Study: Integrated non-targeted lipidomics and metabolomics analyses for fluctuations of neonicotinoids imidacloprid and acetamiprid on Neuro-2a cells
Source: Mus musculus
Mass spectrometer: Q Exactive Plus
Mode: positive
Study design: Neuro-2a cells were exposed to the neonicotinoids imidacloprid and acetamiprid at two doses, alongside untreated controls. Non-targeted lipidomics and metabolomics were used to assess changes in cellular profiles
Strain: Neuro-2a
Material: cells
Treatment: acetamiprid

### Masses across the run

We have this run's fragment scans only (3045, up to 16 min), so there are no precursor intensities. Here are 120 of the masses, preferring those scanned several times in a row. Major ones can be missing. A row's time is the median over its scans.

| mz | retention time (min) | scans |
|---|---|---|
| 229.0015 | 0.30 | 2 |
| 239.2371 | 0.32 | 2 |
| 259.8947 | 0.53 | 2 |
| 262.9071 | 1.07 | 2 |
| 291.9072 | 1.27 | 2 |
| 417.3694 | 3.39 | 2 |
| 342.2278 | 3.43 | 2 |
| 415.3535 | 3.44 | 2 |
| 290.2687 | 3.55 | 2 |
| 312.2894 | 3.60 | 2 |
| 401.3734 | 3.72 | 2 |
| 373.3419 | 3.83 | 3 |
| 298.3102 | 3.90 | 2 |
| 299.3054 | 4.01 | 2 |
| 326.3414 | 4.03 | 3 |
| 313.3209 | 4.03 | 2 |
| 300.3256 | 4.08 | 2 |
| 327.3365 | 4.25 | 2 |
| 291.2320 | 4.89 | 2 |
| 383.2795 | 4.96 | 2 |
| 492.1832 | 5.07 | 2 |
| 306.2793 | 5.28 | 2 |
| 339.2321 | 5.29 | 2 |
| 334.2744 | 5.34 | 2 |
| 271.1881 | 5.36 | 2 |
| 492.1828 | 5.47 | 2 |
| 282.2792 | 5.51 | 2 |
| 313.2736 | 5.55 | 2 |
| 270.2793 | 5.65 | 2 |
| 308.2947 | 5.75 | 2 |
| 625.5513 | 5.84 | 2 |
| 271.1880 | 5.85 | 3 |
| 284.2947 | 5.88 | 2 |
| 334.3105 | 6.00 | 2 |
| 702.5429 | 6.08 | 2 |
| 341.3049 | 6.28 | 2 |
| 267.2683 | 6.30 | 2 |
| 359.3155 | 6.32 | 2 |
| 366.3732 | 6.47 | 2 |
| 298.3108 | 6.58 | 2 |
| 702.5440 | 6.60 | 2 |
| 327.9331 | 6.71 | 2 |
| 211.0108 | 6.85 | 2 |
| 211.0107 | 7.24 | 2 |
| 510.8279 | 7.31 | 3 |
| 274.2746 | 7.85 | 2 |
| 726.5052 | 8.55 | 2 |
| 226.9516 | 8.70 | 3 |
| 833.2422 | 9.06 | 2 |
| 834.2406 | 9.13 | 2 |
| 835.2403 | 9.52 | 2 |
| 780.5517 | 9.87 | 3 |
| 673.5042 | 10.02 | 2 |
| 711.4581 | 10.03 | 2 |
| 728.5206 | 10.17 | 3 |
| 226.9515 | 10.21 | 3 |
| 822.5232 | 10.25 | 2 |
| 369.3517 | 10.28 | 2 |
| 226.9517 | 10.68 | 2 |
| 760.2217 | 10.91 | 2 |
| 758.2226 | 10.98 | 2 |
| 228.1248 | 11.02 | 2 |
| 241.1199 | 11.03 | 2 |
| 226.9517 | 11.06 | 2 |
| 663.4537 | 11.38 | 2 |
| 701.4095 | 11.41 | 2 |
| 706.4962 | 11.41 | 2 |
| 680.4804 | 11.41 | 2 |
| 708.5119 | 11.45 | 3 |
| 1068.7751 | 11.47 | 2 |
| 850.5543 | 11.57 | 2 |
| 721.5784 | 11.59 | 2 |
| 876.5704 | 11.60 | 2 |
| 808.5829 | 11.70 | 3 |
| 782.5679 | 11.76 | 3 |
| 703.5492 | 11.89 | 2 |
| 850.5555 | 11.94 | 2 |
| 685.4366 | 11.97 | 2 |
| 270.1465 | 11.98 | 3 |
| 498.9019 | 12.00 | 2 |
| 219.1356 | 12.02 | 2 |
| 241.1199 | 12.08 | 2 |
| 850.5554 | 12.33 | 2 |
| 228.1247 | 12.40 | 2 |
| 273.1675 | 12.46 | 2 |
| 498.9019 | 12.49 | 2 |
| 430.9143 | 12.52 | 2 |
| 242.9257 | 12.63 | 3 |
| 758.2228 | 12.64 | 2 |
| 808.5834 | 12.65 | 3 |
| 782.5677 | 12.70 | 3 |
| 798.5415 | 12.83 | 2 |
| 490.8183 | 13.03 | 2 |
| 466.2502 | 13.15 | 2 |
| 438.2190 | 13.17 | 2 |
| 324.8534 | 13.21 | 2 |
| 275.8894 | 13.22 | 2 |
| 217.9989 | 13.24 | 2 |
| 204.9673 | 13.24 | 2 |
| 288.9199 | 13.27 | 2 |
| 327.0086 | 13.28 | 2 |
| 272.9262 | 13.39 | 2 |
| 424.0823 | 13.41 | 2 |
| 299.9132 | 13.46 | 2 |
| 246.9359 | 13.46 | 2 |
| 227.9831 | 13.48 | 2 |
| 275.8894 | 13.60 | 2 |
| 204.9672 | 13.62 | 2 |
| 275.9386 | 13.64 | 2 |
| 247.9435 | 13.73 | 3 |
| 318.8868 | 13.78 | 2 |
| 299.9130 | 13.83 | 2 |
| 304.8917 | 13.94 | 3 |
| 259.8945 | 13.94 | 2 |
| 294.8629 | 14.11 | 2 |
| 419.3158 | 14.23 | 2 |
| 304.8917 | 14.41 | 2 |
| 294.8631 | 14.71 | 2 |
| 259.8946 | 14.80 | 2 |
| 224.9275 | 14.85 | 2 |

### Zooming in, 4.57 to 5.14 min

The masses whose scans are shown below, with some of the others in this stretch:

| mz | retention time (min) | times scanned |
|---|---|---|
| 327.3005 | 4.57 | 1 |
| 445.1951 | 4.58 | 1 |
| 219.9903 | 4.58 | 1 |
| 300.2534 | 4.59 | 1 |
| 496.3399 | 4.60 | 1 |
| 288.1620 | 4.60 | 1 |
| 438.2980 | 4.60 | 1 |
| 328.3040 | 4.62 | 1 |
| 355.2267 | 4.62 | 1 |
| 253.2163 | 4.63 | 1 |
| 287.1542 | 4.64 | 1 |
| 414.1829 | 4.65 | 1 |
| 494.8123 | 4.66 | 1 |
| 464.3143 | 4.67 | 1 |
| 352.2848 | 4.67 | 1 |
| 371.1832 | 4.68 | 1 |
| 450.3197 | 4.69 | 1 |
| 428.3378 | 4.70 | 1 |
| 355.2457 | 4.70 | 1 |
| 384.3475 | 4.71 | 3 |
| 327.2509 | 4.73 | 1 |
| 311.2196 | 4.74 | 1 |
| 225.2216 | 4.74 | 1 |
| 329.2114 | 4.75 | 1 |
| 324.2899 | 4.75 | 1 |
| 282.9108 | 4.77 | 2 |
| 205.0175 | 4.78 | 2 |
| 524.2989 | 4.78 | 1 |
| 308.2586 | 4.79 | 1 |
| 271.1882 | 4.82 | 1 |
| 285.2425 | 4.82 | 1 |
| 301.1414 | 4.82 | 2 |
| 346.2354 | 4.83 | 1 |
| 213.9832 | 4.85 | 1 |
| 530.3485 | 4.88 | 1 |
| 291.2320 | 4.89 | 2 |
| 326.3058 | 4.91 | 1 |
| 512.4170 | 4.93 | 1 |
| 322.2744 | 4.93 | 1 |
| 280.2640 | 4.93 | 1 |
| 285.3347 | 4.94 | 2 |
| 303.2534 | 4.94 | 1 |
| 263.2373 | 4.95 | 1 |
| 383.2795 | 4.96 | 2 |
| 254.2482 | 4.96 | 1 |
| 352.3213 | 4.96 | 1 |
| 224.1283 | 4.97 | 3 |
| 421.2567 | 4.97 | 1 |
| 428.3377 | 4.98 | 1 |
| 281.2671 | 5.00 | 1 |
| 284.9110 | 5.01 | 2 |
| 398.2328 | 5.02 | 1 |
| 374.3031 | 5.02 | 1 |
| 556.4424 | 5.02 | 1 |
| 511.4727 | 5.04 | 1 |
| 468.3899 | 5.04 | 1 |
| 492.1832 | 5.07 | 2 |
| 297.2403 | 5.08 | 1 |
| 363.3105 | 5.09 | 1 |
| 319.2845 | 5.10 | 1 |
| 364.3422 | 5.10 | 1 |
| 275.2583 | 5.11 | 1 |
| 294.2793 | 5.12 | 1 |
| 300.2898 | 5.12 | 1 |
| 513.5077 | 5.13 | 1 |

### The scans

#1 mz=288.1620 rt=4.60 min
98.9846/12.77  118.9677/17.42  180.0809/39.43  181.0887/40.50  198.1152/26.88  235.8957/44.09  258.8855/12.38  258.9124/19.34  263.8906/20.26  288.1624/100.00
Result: Not annotated.

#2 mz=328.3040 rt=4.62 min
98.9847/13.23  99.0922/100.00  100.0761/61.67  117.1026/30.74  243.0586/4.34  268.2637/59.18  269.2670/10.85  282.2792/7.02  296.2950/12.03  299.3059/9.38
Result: Ion C19H39N2O2+, likely [M+H]+ of C19H38N2O2; structure open. What was isolated is the M+1 isotope of that ion.

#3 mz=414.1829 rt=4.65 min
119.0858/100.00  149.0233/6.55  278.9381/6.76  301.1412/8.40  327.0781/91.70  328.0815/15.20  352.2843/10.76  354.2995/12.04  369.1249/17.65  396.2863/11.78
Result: Low-mass fragments fit 119.0858 C9H11+. Candidate ion formulas, none certain: C24H29ClNO3+, score 0.08.

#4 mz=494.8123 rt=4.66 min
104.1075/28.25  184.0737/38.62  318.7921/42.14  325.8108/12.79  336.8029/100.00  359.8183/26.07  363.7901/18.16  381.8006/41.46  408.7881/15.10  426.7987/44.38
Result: Reads as inorganic or metal-containing ion.

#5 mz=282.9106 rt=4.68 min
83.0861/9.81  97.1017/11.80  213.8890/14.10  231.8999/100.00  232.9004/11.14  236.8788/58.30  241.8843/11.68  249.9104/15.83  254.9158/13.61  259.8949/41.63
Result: Reads as inorganic or metal-containing ion.

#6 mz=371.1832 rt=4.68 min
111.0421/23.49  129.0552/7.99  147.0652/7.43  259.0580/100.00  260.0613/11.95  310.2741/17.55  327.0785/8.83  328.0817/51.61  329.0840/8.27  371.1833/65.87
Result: Ion formula probably C20H28NaO5+.
Assigned peaks: m/z 371.1833 precursor; m/z 259.0580 C12H12NaO5+; m/z 147.0652 C6H11O4+; m/z 129.0552 C6H9O3+; m/z 111.0421 C4H8NaO2+

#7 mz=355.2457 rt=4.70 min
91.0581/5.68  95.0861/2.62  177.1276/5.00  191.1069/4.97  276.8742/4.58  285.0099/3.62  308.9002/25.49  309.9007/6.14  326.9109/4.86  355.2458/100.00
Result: Low-mass fragments fit 95.0861 C7H11+.

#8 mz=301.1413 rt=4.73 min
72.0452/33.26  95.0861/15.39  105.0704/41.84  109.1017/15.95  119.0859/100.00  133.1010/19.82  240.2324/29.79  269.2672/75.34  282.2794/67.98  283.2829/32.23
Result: Ion formula probably C16H22NaO4+.

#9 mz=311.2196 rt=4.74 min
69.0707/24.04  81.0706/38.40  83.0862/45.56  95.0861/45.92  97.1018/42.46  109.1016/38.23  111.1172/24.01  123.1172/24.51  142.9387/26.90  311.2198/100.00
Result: Ion formula probably C16H32NaO4+.
Assigned peaks: m/z 311.2198 precursor; m/z 123.1172 C9H15+; m/z 111.1172 C8H15+; m/z 109.1016 C8H13+; m/z 97.1018 C7H13+; m/z 95.0861 C7H11+; m/z 83.0862 C6H11+; m/z 81.0706 C6H9+; m/z 69.0707 C5H9+

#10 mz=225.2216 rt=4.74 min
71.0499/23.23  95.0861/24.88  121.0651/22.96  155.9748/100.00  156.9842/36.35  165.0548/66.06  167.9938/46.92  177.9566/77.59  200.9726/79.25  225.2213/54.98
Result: Ion C15H29O+, likely [M+H]+ of C15H28O; structure open. Much of the strong signal is not assigned to this ion.

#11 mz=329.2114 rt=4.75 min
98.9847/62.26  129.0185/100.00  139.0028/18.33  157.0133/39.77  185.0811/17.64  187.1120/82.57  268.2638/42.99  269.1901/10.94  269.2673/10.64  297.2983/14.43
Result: Ion formula probably C21H29O3+. Much of the strong signal is not assigned to this ion.

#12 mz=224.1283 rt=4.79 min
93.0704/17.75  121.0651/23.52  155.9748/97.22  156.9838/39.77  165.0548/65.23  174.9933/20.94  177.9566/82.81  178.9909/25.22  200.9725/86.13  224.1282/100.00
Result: Ion formula probably C12H18NO3+. Much of the strong signal is not assigned to this ion.

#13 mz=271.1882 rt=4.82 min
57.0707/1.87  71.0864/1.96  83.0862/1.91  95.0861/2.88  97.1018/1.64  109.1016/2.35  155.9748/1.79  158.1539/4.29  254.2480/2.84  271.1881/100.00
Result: Low-mass fragments fit 71.0864 C5H11+, 57.0707 C4H9+.

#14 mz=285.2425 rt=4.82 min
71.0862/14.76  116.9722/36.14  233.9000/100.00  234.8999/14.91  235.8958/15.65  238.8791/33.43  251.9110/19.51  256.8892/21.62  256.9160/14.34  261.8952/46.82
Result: Low-mass fragments fit 71.0862 C5H11+.

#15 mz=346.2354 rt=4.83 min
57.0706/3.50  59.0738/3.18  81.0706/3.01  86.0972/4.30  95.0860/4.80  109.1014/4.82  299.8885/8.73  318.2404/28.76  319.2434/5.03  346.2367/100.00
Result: Mass differences fit CO to 318.2404. Low-mass fragments fit 109.1014 C8H13+, 95.0860 C7H11+, 86.0972 C5H12N+, 81.0706 C6H9+, 57.0706 C4H9+.

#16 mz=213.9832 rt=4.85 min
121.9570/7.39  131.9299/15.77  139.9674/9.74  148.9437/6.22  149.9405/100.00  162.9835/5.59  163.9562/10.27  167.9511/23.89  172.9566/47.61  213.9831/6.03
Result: Reads as inorganic or metal-containing ion.

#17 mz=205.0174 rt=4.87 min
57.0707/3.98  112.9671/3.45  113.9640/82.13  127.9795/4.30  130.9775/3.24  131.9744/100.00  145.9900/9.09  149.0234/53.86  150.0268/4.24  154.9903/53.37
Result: Reads as inorganic or metal-containing ion.

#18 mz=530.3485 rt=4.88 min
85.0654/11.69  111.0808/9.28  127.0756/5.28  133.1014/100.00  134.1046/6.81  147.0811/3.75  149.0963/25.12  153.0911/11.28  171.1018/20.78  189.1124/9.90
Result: Ion C31H48NO6+, likely [M+NH4]+ of C31H44O6; structure open.
Assigned peaks: m/z 189.1124 C9H17O4+; m/z 171.1018 C9H15O3+; m/z 153.0911 C9H13O2+; m/z 149.0963 C10H13O+; m/z 133.1014 C10H13+; m/z 127.0756 C7H11O2+; m/z 111.0808 C7H11O+; m/z 85.0654 C5H9O+

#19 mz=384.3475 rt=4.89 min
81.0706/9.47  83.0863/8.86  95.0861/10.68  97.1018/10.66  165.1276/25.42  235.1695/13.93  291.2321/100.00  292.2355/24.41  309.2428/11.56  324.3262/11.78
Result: The ion is C23H46NO3+. Much of the strong signal is not assigned to this ion.

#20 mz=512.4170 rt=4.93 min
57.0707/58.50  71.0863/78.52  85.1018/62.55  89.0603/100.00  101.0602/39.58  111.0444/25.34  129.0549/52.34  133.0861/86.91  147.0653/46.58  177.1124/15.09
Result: [M+NH4]+ of C26H54O8; a weak lead is Dodecylheptaglycol, CCCCCCCCCCCCOCCOCCOCCOCCOCCOCCOCCO or something close to it.
Assigned peaks: m/z 177.1124 C8H17O4+; m/z 147.0653 C6H11O4+; m/z 133.0861 C6H13O3+; m/z 129.0549 C6H9O3+; m/z 111.0444 C6H7O2+; m/z 101.0602 C5H9O2+; m/z 89.0603 C4H9O2+; m/z 85.1018 C6H13+; m/z 71.0863 C5H11+; m/z 57.0707 C4H9+

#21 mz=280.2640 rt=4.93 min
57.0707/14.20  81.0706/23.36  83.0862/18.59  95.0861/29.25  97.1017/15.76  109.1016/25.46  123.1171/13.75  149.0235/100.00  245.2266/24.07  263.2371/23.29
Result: The ion is C18H34NO+.
Assigned peaks: m/z 263.2371 C18H31O+; m/z 245.2266 C18H29+; m/z 123.1171 C9H15+; m/z 109.1016 C8H13+; m/z 97.1017 C7H13+; m/z 95.0861 C7H11+; m/z 83.0862 C6H11+; m/z 81.0706 C6H9+; m/z 57.0707 C4H9+

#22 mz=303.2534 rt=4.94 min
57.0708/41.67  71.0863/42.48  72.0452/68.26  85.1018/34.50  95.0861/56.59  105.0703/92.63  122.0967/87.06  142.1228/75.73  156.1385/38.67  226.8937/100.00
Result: The ion is C17H35O4+.

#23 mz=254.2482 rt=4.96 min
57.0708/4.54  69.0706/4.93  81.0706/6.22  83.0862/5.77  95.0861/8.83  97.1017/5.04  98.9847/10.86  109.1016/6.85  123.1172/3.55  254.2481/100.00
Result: Ion C16H32NO+, likely [M+H]+ of C16H31NO; structure open.
Assigned peaks: m/z 254.2481 precursor; m/z 123.1172 C9H15+; m/z 109.1016 C8H13+; m/z 97.1017 C7H13+; m/z 95.0861 C7H11+; m/z 83.0862 C6H11+; m/z 81.0706 C6H9+; m/z 69.0706 C5H9+; m/z 57.0708 C4H9+

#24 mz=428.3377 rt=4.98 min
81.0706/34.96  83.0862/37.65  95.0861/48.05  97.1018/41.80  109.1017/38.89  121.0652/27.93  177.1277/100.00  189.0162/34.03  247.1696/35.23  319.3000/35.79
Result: The ion is C24H46NO5+.
Assigned peaks: m/z 319.3000 C22H39O+; m/z 177.1277 C12H17O+; m/z 121.0652 C8H9O+; m/z 109.1017 C8H13+; m/z 97.1018 C7H13+; m/z 95.0861 C7H11+; m/z 83.0862 C6H11+; m/z 81.0706 C6H9+

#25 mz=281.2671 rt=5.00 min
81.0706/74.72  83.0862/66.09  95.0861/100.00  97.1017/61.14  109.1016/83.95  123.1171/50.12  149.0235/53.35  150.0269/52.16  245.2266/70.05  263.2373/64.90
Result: Ion formula probably C18H34NO+. What was isolated is the M+1 isotope of that ion.

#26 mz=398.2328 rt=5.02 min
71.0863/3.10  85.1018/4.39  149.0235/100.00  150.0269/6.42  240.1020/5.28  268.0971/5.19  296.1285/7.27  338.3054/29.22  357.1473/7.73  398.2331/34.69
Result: The ion is C24H32NO4+.
Assigned peaks: m/z 398.2331 precursor; m/z 296.1285 C18H18NO3+; m/z 268.0971 C16H14NO3+; m/z 240.1020 C15H14NO2+; m/z 149.0235 C8H5O3+; m/z 85.1018 C6H13+

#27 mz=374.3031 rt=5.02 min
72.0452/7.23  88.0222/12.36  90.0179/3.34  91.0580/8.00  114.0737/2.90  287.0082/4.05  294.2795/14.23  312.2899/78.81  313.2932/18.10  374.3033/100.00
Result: The ion is C22H41NNaO2+. This ion alone may not settle the call.
Assigned peaks: m/z 374.3033 precursor; m/z 312.2899 C19H38NO2+; m/z 294.2795 C19H36NO+; m/z 72.0452 C3H6NO+

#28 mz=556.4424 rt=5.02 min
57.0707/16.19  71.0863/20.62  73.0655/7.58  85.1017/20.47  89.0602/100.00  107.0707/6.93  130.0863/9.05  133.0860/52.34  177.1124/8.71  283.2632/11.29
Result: Likely Octaethylene glycol monododecyl ether, CCCCCCCCCCCCOCCOCCOCCOCCOCCOCCOCCOCCO or a close isomer (C28H58O9, [M+NH4]+).
Assigned peaks: m/z 283.2632 C18H35O2+; m/z 177.1124 C8H17O4+; m/z 133.0860 C6H13O3+; m/z 107.0707 C4H11O3+; m/z 89.0602 C4H9O2+; m/z 85.1017 C6H13+; m/z 73.0655 C4H9O+; m/z 71.0863 C5H11+; m/z 57.0707 C4H9+

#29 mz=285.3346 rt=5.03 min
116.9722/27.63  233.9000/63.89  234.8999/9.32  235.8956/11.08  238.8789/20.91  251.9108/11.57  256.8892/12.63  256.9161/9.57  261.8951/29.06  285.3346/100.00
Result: Reads as inorganic or metal-containing ion.

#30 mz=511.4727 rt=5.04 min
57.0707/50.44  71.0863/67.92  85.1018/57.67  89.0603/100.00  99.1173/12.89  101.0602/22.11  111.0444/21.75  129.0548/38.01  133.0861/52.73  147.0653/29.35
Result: The ion is C32H63O4+. A better scan would help confirm this.
Assigned peaks: m/z 147.0653 C6H11O4+; m/z 129.0548 C6H9O3+; m/z 111.0444 C6H7O2+; m/z 101.0602 C5H9O2+; m/z 99.1173 C7H15+; m/z 85.1018 C6H13+; m/z 71.0863 C5H11+; m/z 57.0707 C4H9+

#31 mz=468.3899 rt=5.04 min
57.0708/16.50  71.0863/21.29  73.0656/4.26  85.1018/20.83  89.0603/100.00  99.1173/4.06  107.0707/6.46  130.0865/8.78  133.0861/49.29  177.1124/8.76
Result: [M+NH4]+ of C24H50O7; a weak lead is Hexaethylene glycol monododecyl ether, CCCCCCCCCCCCOCCOCCOCCOCCOCCOCCO or something close to it. Class: Organooxygen compounds.
Assigned peaks: m/z 107.0707 C4H11O3+; m/z 99.1173 C7H15+; m/z 85.1018 C6H13+; m/z 73.0656 C4H9O+; m/z 71.0863 C5H11+; m/z 57.0708 C4H9+

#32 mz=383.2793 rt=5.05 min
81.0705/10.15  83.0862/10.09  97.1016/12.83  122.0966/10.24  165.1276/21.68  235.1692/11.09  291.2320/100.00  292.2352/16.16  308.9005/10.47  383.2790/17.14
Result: Ion C22H39O5+, likely [M+H]+ of C22H38O5; structure open. Class: Fatty Acyls.
Assigned peaks: m/z 383.2790 precursor; m/z 291.2320 C19H31O2+; m/z 235.1692 C15H23O2+; m/z 165.1276 C11H17O+; m/z 97.1016 C7H13+; m/z 83.0862 C6H11+; m/z 81.0705 C6H9+
Possible structures for C22H38O5 [M+H]+ (probability): 8% CCCCCc1cc(C)c(CCCCCCCCC(=O)OCC(O)CO)o1 (in silico); 4% CCCCc1oc(CCCCCCCCC(=O)OCC(O)CO)c(C)c1C (in silico); 88% other

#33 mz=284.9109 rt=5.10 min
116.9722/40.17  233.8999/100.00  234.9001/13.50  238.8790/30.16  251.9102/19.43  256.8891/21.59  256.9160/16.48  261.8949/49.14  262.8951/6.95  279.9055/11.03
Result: Reads as inorganic or metal-containing ion.

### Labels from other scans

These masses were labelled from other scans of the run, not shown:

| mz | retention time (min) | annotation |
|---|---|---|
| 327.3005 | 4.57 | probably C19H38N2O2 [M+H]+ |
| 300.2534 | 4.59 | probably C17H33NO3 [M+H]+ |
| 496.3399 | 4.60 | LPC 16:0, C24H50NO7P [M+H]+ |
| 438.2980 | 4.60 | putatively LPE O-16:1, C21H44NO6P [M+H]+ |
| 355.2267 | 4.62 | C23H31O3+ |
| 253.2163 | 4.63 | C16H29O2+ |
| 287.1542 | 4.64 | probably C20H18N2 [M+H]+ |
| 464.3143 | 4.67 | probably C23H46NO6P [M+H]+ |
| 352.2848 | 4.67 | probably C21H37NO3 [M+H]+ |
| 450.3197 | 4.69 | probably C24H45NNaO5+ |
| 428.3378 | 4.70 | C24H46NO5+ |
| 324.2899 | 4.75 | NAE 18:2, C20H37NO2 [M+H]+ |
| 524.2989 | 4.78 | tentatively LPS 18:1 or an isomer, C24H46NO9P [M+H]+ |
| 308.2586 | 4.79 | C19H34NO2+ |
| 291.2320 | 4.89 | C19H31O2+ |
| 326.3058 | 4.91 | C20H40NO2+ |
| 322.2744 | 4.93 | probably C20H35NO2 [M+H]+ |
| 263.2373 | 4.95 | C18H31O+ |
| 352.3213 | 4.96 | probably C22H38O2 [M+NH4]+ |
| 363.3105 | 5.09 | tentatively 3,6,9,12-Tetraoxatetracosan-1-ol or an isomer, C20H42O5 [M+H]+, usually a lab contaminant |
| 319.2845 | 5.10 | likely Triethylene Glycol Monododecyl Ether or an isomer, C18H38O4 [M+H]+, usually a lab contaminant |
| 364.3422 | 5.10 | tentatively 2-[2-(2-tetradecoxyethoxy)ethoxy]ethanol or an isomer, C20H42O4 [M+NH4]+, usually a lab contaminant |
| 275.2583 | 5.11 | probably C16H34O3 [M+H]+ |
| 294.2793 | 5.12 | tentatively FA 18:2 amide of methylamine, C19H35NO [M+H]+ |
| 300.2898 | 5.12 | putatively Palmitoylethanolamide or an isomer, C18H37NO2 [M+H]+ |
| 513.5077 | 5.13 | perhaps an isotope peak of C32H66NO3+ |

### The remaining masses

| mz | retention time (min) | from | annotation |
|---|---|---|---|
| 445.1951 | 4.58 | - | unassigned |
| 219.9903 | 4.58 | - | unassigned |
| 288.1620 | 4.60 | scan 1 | unassigned |
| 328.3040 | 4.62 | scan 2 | perhaps an isotope peak of C19H39N2O2+ |
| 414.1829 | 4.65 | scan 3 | unassigned |
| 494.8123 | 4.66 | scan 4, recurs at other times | probably an inorganic or metal-containing ion (perhaps background, or a peak's tail) |
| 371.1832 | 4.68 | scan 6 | tentatively C20H28NaO5+ |
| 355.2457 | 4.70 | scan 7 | unassigned |
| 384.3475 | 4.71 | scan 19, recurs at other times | probably C23H46NO3+ (the spectrum may be mixed) (perhaps background, or a peak's tail) |
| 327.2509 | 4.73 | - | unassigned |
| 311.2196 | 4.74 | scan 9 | tentatively C16H32NaO4+ |
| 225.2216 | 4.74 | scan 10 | probably C15H28O [M+H]+ (the spectrum may be mixed) |
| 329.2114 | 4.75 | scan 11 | tentatively C21H29O3+ (the spectrum may be mixed) |
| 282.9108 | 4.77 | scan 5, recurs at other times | probably an inorganic or metal-containing ion (perhaps background, or a peak's tail) |
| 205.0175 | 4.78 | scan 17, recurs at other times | probably an inorganic or metal-containing ion (perhaps background, or a peak's tail) |
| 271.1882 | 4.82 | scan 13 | unassigned |
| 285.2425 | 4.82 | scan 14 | unassigned |
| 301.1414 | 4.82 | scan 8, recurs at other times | tentatively C16H22NaO4+ (perhaps background, or a peak's tail) |
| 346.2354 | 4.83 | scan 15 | unassigned |
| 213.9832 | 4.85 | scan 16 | probably an inorganic or metal-containing ion |
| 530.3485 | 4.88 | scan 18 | probably C31H44O6 [M+NH4]+ |
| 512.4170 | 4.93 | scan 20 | tentatively Dodecylheptaglycol or an isomer, C26H54O8 [M+NH4]+, usually a lab contaminant |
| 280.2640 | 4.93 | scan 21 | C18H34NO+ |
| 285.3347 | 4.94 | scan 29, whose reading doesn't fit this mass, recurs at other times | unassigned (perhaps background, or a peak's tail) |
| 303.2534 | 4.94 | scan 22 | probably C17H35O4+ |
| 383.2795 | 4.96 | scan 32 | probably C22H38O5 [M+H]+ |
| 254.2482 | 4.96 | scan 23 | probably C16H31NO [M+H]+ |
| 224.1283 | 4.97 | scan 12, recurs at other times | tentatively C12H18NO3+ (the spectrum may be mixed) (perhaps background, or a peak's tail) |
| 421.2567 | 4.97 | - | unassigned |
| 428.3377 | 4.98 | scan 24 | C24H46NO5+ |
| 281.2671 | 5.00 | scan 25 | perhaps an isotope peak of C18H34NO+ |
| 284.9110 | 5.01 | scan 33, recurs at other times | probably an inorganic or metal-containing ion (perhaps background, or a peak's tail) |
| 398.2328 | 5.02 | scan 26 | C24H32NO4+ |
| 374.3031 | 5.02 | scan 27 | probably C22H41NNaO2+ |
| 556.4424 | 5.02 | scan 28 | likely Octaethylene glycol monododecyl ether or an isomer, C28H58O9 [M+NH4]+, usually a lab contaminant |
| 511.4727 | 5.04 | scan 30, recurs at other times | probably C32H63O4+ (perhaps background, or a peak's tail) |
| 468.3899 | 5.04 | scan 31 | tentatively Hexaethylene glycol monododecyl ether or an isomer, C24H50O7 [M+NH4]+, usually a lab contaminant |
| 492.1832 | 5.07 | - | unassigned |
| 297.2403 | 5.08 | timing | probably [M+Na]+ of the molecule that gives 275.2583 (C16H34O3) |

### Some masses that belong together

- At 5.11 min, 2 masses probably come from one molecule, C16H34O3: 275.2583 [M+H]+ and 297.2403 [M+Na]+.